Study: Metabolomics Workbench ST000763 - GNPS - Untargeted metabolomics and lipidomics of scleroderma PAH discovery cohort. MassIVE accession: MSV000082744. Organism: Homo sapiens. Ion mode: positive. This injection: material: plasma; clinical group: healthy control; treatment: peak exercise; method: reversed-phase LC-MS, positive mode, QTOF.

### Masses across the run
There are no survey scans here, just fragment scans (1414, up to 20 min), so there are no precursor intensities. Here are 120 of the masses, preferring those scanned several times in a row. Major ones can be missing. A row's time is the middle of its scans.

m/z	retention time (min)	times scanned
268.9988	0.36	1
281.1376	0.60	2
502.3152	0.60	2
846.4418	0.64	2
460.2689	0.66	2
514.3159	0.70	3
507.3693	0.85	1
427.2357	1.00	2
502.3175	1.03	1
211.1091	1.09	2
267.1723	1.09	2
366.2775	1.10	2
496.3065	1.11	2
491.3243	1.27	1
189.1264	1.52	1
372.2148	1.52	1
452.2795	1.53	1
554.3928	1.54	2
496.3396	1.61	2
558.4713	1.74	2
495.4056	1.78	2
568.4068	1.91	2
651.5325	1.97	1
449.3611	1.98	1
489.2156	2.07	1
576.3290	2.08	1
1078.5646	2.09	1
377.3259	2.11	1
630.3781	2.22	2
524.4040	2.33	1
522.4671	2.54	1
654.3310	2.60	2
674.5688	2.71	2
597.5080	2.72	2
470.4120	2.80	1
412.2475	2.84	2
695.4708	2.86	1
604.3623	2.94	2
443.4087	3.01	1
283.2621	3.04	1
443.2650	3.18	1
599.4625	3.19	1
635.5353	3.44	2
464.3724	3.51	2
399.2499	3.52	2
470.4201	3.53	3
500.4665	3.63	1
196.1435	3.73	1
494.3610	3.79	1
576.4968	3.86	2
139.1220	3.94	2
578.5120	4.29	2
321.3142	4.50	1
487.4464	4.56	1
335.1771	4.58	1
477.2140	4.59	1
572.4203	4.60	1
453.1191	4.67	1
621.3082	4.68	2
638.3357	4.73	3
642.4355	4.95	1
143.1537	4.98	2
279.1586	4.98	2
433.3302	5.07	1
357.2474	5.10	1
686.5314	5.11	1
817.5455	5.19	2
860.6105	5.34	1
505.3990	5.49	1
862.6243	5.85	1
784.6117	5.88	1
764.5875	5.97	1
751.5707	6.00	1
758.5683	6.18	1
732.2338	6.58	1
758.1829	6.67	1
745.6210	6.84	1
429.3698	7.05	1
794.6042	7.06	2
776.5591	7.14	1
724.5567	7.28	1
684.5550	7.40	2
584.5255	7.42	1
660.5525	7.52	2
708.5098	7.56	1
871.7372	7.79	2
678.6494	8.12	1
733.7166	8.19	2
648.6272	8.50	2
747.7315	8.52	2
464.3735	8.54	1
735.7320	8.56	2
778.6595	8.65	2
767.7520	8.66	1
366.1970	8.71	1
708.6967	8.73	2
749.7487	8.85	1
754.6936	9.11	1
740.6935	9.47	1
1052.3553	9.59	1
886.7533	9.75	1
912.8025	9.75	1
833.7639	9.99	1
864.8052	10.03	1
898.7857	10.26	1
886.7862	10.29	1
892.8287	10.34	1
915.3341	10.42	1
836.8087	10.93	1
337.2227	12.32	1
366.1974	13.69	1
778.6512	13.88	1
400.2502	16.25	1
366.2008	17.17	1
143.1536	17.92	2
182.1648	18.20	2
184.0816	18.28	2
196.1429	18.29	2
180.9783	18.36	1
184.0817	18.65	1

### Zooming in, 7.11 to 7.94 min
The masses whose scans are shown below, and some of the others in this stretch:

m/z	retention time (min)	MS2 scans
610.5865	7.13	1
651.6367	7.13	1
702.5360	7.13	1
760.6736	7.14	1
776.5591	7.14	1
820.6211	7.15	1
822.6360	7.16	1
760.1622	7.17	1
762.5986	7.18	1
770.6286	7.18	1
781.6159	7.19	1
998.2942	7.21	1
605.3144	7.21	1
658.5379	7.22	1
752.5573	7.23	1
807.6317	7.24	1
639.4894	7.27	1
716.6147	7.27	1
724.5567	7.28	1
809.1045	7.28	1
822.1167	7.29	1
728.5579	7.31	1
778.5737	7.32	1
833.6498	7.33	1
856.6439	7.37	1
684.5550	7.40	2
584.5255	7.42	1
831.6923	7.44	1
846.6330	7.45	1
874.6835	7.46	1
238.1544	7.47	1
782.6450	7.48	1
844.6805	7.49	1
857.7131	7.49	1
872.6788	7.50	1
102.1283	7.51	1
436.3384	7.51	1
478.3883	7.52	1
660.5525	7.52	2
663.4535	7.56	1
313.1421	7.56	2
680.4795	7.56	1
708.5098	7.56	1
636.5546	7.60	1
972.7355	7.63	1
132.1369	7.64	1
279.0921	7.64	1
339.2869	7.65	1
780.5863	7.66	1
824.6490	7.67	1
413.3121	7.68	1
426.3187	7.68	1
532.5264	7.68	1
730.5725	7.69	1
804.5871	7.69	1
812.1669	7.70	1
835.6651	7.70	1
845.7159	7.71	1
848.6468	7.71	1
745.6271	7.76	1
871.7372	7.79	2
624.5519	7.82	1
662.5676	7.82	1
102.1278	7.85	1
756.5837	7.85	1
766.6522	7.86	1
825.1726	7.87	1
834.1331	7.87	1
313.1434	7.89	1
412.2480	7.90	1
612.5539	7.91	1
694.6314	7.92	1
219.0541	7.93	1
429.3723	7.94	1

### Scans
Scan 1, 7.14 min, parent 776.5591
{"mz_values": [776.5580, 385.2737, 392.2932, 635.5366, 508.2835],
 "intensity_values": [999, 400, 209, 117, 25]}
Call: A weak lead: PE O-40:7, C45H78NO7P, [M+H]+.
Assigned peaks: m/z 508.2835 C27H43NO6P+ | m/z 776.5580 C45H79NO7P+ precursor

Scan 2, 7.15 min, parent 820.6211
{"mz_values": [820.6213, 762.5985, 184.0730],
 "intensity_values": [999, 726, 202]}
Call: Likely the lipid PC O-40:6 (C48H86NO7P, [M+H]+).
Assigned peaks: m/z 184.0730 C5H15NO4P+ | m/z 762.5985 C46H83O6P+• | m/z 820.6213 C48H87NO7P+ precursor

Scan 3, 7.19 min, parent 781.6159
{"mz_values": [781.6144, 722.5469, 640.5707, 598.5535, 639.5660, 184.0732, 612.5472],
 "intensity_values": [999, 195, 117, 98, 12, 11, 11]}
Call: Likely formula C43H87N2O6P ([M+Na]+, ion C43H87N2NaO6P+). Class: Sphingolipids.
Assigned peaks: m/z 640.5707 C42H74NO3+ | m/z 722.5469 C40H78NNaO6P+ (C3H9N lost) | m/z 781.6144 C43H87N2NaO6P+ precursor

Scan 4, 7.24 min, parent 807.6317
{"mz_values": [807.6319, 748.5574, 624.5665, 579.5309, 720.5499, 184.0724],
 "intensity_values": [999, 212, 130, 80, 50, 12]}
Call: Ion formula C45H89N2NaO6P+; adduct and structure open. This scan alone may not settle the call.

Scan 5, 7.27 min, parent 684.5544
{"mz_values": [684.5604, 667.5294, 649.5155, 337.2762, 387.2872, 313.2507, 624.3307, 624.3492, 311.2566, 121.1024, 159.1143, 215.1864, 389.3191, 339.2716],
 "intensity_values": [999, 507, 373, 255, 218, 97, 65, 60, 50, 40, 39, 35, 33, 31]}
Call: [M+NH4]+ of DG 18:2_22:5, C43H70O5 (rule-based lipid annotation). Double-bond positions are not determined.
Assigned peaks: m/z 121.1024 C9H13+ | m/z 311.2566 C19H35O3+ | m/z 337.2762 C21H37O3+ | m/z 649.5155 C43H69O4+ (H2O + NH3 lost) | m/z 667.5294 C43H71O5+ (NH3 lost) | m/z 684.5604 C43H74NO5+ precursor

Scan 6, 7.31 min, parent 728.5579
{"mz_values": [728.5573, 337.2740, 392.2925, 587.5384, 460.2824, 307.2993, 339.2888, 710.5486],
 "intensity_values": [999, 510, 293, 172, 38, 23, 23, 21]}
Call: A weak lead: PE O-36:3, C41H78NO7P, [M+H]+.
Assigned peaks: m/z 307.2993 C21H39O+ | m/z 337.2740 C21H37O3+ | m/z 339.2888 C21H39O3+ | m/z 392.2925 C20H43NO4P+ | m/z 460.2824 C23H43NO6P+ | m/z 587.5384 C39H71O3+ | m/z 710.5486 C41H77NO6P+ (H2O lost) | m/z 728.5573 C41H79NO7P+ precursor

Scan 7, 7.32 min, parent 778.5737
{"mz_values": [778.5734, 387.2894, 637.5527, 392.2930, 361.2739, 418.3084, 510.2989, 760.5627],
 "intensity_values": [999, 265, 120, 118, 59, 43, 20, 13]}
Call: A weak lead: PE O-40:6, C45H80NO7P, [M+H]+.
Assigned peaks: m/z 361.2739 C23H37O3+ | m/z 387.2894 C25H39O3+ | m/z 510.2989 C27H45NO6P+ | m/z 760.5627 C45H79NO6P+ (H2O lost) | m/z 778.5734 C45H81NO7P+ precursor

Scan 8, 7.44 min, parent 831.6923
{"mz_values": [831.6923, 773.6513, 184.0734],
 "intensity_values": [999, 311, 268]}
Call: Likely formula C47H95N2O7P ([M+H]+, ion C47H96N2O7P+). This scan alone may not settle the call.
Assigned peaks: m/z 184.0734 C5H15NO4P+ | m/z 773.6513 C44H90N2O6P+ (C3H6O lost) | m/z 831.6923 C47H96N2O7P+ precursor

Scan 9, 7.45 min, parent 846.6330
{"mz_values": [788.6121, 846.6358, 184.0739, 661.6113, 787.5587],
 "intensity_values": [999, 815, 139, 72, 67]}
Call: Likely formula C50H88NO7P ([M+H]+, ion C50H89NO7P+).
Assigned peaks: m/z 184.0739 C5H15NO4P+ | m/z 661.6113 C43H81O4+ | m/z 788.6121 C48H85O6P+• | m/z 846.6358 C50H89NO7P+ precursor

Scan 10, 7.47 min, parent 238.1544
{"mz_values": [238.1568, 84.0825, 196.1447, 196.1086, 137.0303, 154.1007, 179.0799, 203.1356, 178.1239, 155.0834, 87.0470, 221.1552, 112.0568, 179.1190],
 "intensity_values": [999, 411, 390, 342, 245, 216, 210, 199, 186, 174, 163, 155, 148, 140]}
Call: Tentative composition C12H20N3O2+. This scan alone may not settle the call.

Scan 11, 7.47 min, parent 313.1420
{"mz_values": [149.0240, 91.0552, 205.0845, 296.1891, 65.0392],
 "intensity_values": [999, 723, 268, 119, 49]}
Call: Likely Benzyl butyl phthalate, CCCCOC(=O)c1ccccc1C(=O)OCc1ccccc1 or a close isomer (C19H20O4, [M+H]+). Class: Benzene and substituted derivatives.
Assigned peaks: m/z 65.0392 C5H5+ | m/z 91.0552 C7H7+ | m/z 149.0240 C8H5O3+
Chance of each structure for C19H20O4 [M+H]+: 0.45 Benzyl butyl phthalate, CCCCOC(=O)c1ccccc1C(=O)OCc1ccccc1 | 0.55 something else

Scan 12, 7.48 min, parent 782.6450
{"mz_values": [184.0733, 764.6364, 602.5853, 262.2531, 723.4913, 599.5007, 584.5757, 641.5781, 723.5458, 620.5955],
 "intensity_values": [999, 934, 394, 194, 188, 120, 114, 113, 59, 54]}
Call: Precursor loses H2O to 764.6364, C6H12O6 to 602.5853. No formula scored well. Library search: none.

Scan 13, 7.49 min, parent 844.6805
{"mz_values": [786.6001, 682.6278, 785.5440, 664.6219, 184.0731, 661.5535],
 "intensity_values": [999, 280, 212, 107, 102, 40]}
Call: Ion formula C48H94NO10+; adduct and structure open.

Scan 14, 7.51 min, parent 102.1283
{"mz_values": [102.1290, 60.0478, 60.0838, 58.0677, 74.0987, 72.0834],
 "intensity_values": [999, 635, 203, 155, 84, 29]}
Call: Tentative composition C6H16N+.

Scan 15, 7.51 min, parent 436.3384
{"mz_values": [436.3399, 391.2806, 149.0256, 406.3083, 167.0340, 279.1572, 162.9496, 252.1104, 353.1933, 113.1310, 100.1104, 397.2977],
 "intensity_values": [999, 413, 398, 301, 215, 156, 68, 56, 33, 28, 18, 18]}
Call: Tentative composition C26H46NO4+. This scan alone may not settle the call.

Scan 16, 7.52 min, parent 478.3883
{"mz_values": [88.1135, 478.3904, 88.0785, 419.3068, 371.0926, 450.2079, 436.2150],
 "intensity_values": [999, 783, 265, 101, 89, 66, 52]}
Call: Ion formula C29H52NO4+; adduct and structure open. This scan alone may not settle the call.

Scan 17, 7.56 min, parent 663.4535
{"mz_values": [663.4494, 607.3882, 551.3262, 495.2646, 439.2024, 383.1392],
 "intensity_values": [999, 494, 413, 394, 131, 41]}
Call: Level 2: Tris(2,4-di-tert-butylphenyl)phosphate | C42H63O4P | [M+H]+ | CC(C)(C)c1ccc(OP(=O)(Oc2ccc(C(C)(C)C)cc2C(C)(C)C)Oc2ccc(C(C)(C)C)cc2C(C)(C)C)c(C(C)(C)C)c1. (Organic phosphoric acids and derivatives).
Assigned peaks: m/z 383.1392 C22H24O4P+ | m/z 439.2024 C26H32O4P+ | m/z 495.2646 C30H40O4P+ | m/z 551.3262 C34H48O4P+ | m/z 607.3882 C38H56O4P+ (C4H8 lost) | m/z 663.4494 C42H64O4P+ precursor

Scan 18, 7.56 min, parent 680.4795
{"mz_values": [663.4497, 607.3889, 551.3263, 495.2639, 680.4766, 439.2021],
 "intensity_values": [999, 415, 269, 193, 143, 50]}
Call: Appears at about the same time as scan 17, and the two masses fit one molecule, C42H63O4P, as [M+H]+ there and [M+NH4]+ here. The ion is then C42H67NO4P+.

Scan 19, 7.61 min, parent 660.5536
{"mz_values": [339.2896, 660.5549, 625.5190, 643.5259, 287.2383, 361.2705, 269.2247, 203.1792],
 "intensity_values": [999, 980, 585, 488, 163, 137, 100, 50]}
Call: Likely formula C41H70O5 ([M+NH4]+, ion C41H74NO5+). Class: Glycerolipids.
Assigned peaks: m/z 203.1792 C15H23+ | m/z 287.2383 C20H31O+ | m/z 339.2896 C21H39O3+ | m/z 625.5190 C41H69O4+ (H2O + NH3 lost) | m/z 660.5549 C41H74NO5+ precursor

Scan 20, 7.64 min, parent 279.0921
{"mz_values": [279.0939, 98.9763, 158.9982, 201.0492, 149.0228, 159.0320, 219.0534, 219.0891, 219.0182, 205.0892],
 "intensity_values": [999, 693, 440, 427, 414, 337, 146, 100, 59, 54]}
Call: Likely metal adduct ion.

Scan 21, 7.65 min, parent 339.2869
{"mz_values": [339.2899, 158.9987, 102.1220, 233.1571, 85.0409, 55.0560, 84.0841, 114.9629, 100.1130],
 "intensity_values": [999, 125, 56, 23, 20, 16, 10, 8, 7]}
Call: Ion formula C21H39O3+; adduct and structure open. Possibly formed in the source.

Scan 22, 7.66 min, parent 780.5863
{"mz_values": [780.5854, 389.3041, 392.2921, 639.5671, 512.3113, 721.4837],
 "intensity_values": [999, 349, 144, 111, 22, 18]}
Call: A weak lead: PE O-40:5, C45H82NO7P, [M+H]+.
Assigned peaks: m/z 389.3041 C25H41O3+ | m/z 392.2921 C20H43NO4P+ | m/z 512.3113 C27H47NO6P+ | m/z 780.5854 C45H83NO7P+ precursor

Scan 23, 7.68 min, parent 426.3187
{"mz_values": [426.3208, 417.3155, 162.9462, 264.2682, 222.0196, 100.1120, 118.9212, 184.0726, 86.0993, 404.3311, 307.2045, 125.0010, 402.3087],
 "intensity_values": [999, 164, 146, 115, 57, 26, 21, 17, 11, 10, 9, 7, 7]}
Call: Precursor loses C6H10O5 to 264.2682. Low-mass fragments fit 100.1120 C6H14N+. No formula scored well. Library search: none.

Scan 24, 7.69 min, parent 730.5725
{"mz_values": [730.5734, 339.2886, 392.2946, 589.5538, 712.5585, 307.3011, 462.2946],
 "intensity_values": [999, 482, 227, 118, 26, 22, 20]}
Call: A weak lead: PE O-36:2, C41H80NO7P, [M+H]+.
Assigned peaks: m/z 307.3011 C21H39O+ | m/z 339.2886 C21H39O3+ | m/z 589.5538 C39H73O3+ | m/z 730.5734 C41H81NO7P+ precursor

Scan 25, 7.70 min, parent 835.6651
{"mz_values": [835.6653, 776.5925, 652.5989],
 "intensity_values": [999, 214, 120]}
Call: [M+Na]+ of SM 42:2;O2, C47H93N2O6P.
Assigned peaks: m/z 776.5925 C44H84NNaO6P+ (C3H9N lost) | m/z 835.6653 C47H93N2NaO6P+ precursor

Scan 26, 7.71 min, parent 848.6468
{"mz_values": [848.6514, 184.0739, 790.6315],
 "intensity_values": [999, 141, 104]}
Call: Tentative composition C50H91NO7P+. This scan alone may not settle the call.
Assigned peaks: m/z 184.0739 C5H15NO4P+ | m/z 848.6514 C50H91NO7P+ precursor

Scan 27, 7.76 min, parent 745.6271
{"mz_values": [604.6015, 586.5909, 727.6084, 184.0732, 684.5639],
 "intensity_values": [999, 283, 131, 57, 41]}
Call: Ion formula C42H86N2O6P+; adduct and structure open. Class: Organic phosphoric acids and derivatives.
Assigned peaks: m/z 184.0732 C5H15NO4P+ | m/z 586.5909 C40H76NO+ | m/z 604.6015 C40H78NO2+ | m/z 727.6084 C42H84N2O5P+ (H2O lost)

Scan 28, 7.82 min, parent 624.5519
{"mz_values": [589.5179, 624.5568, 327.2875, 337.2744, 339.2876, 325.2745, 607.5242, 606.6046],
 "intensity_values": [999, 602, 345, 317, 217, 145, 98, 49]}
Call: Likely formula C38H70O5 ([M+NH4]+, ion C38H74NO5+). Class: Glycerolipids.
Assigned peaks: m/z 325.2745 C20H37O3+ | m/z 337.2744 C21H37O3+ | m/z 339.2876 C21H39O3+ | m/z 589.5179 C38H69O4+ (H2O + NH3 lost) | m/z 624.5568 C38H74NO5+ precursor

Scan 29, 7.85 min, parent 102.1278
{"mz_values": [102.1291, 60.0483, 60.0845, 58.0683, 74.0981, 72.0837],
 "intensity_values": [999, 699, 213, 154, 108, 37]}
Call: Tentative composition C6H16N+. Much of the strong signal is not assigned to this ion.

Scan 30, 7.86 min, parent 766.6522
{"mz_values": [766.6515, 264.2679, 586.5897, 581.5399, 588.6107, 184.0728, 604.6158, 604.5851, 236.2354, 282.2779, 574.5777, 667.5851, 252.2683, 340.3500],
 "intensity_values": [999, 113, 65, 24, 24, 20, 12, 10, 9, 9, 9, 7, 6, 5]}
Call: Likely formula C46H89NO8 ([M+H-H2O]+, ion C46H88NO7+).
Assigned peaks: m/z 252.2683 C17H34N+ | m/z 264.2679 C18H34N+ | m/z 282.2779 C18H36NO+ | m/z 586.5897 C40H76NO+ | m/z 588.6107 C40H78NO+ | m/z 604.5851 C43H74N+ | m/z 667.5851 C41H79O6+ (C5H9NO lost) | m/z 766.6515 C46H88NO7+ precursor

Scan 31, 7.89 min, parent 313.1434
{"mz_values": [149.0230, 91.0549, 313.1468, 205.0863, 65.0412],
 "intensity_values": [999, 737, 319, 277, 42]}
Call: Likely Benzyl butyl phthalate, CCCCOC(=O)c1ccccc1C(=O)OCc1ccccc1 or a close isomer (C19H20O4, [M+H]+). Class: Benzene and substituted derivatives.
Assigned peaks: m/z 91.0549 C7H7+ | m/z 149.0230 C8H5O3+ | m/z 205.0863 C12H13O3+ | m/z 313.1468 C19H21O4+ precursor
Chance of each structure for C19H20O4 [M+H]+: 0.45 Benzyl butyl phthalate, CCCCOC(=O)c1ccccc1C(=O)OCc1ccccc1 | 0.55 something else

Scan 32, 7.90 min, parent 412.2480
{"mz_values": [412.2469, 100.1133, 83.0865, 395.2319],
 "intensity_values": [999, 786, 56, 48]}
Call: Tentative formulas, best first: C25H34NO4+ 0.67. Top candidate: [M+H]+ of C25H33NO4. Under C25H34NO4+: assigned product ions: 100.1133 C6H14N+, 83.0865 C6H11+. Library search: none.

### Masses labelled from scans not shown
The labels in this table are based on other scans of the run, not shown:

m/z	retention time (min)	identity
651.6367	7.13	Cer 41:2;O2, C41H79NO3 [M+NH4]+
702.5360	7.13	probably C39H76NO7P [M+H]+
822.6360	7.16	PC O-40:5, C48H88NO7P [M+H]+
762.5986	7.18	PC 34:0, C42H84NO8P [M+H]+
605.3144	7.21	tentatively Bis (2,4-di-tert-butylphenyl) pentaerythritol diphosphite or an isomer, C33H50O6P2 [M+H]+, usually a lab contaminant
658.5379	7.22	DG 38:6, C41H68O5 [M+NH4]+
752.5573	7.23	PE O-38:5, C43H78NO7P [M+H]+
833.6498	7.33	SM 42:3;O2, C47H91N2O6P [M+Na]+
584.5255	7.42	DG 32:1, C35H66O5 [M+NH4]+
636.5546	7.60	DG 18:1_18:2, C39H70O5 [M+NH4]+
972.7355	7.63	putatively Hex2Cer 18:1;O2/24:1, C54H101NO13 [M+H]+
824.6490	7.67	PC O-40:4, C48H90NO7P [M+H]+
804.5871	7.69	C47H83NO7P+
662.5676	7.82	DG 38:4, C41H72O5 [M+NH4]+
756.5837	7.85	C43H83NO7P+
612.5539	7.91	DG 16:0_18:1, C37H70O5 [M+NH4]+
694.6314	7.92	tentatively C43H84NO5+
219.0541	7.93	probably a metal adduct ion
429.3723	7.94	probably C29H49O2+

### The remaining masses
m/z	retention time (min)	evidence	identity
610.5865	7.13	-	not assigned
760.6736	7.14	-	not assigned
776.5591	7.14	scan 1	tentatively PE O-40:7, C45H78NO7P [M+H]+
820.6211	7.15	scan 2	likely PC O-40:6, C48H86NO7P [M+H]+
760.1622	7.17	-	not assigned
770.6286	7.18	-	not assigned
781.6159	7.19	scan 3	probably C43H87N2O6P [M+Na]+
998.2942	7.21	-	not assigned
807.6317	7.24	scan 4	probably C45H89N2NaO6P+
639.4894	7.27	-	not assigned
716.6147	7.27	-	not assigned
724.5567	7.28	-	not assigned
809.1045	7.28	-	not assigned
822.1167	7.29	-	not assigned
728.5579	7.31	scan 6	tentatively PE O-36:3, C41H78NO7P [M+H]+
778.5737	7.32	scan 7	tentatively PE O-40:6, C45H80NO7P [M+H]+
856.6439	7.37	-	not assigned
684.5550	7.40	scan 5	DG 18:2_22:5, C43H70O5 [M+NH4]+
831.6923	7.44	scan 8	probably C47H95N2O7P [M+H]+
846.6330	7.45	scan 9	probably C50H88NO7P [M+H]+
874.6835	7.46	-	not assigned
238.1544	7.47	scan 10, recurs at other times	tentatively C12H20N3O2+ (perhaps background, or a peak's tail)
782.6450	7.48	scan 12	not assigned
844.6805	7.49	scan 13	probably C48H94NO10+
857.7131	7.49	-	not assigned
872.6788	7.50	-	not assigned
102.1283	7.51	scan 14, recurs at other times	tentatively C6H16N+ (perhaps background, or a peak's tail)
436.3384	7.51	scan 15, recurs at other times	tentatively C26H46NO4+ (perhaps background, or a peak's tail)
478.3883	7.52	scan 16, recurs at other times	probably C29H52NO4+ (perhaps background, or a peak's tail)
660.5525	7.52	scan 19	probably C41H70O5 [M+NH4]+
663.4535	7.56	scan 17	putatively Tris(2,4-di-tert-butylphenyl)phosphate, C42H63O4P [M+H]+, usually a lab contaminant
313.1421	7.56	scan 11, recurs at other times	likely Benzyl butyl phthalate or an isomer, C19H20O4 [M+H]+, usually a lab contaminant (perhaps background, or a peak's tail)
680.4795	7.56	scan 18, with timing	probably [M+NH4]+ of the molecule that gives 663.4535 (putatively Tris(2,4-di-tert-butylphenyl)phosphate), usually a lab contaminant
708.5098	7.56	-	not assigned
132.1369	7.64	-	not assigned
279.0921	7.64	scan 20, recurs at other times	probably a metal adduct ion (perhaps background, or a peak's tail)
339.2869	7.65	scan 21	probably C21H39O3+
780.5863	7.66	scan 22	tentatively PE O-40:5, C45H82NO7P [M+H]+
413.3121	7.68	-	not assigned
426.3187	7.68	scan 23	not assigned
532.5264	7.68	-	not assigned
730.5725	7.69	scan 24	tentatively PE O-36:2, C41H80NO7P [M+H]+
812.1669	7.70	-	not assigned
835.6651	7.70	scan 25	SM 42:2;O2, C47H93N2O6P [M+Na]+
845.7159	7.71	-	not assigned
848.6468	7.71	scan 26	tentatively C50H91NO7P+
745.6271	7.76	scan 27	C42H86N2O6P+
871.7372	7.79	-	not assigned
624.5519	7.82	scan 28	probably C38H70O5 [M+NH4]+
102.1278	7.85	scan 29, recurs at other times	tentatively C6H16N+ (the spectrum may be mixed) (perhaps background, or a peak's tail)
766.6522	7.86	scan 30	probably C46H89NO8 [M+H-H2O]+
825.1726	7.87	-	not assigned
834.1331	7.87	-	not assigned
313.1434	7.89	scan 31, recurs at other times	likely Benzyl butyl phthalate or an isomer, C19H20O4 [M+H]+, usually a lab contaminant (perhaps background, or a peak's tail)
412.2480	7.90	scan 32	not assigned

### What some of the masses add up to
- At 7.56 min, 2 masses probably come from one molecule, putatively Tris(2,4-di-tert-butylphenyl)phosphate (C42H63O4P), usually a lab contaminant: 663.4535 [M+H]+ and 680.4795 [M+NH4]+.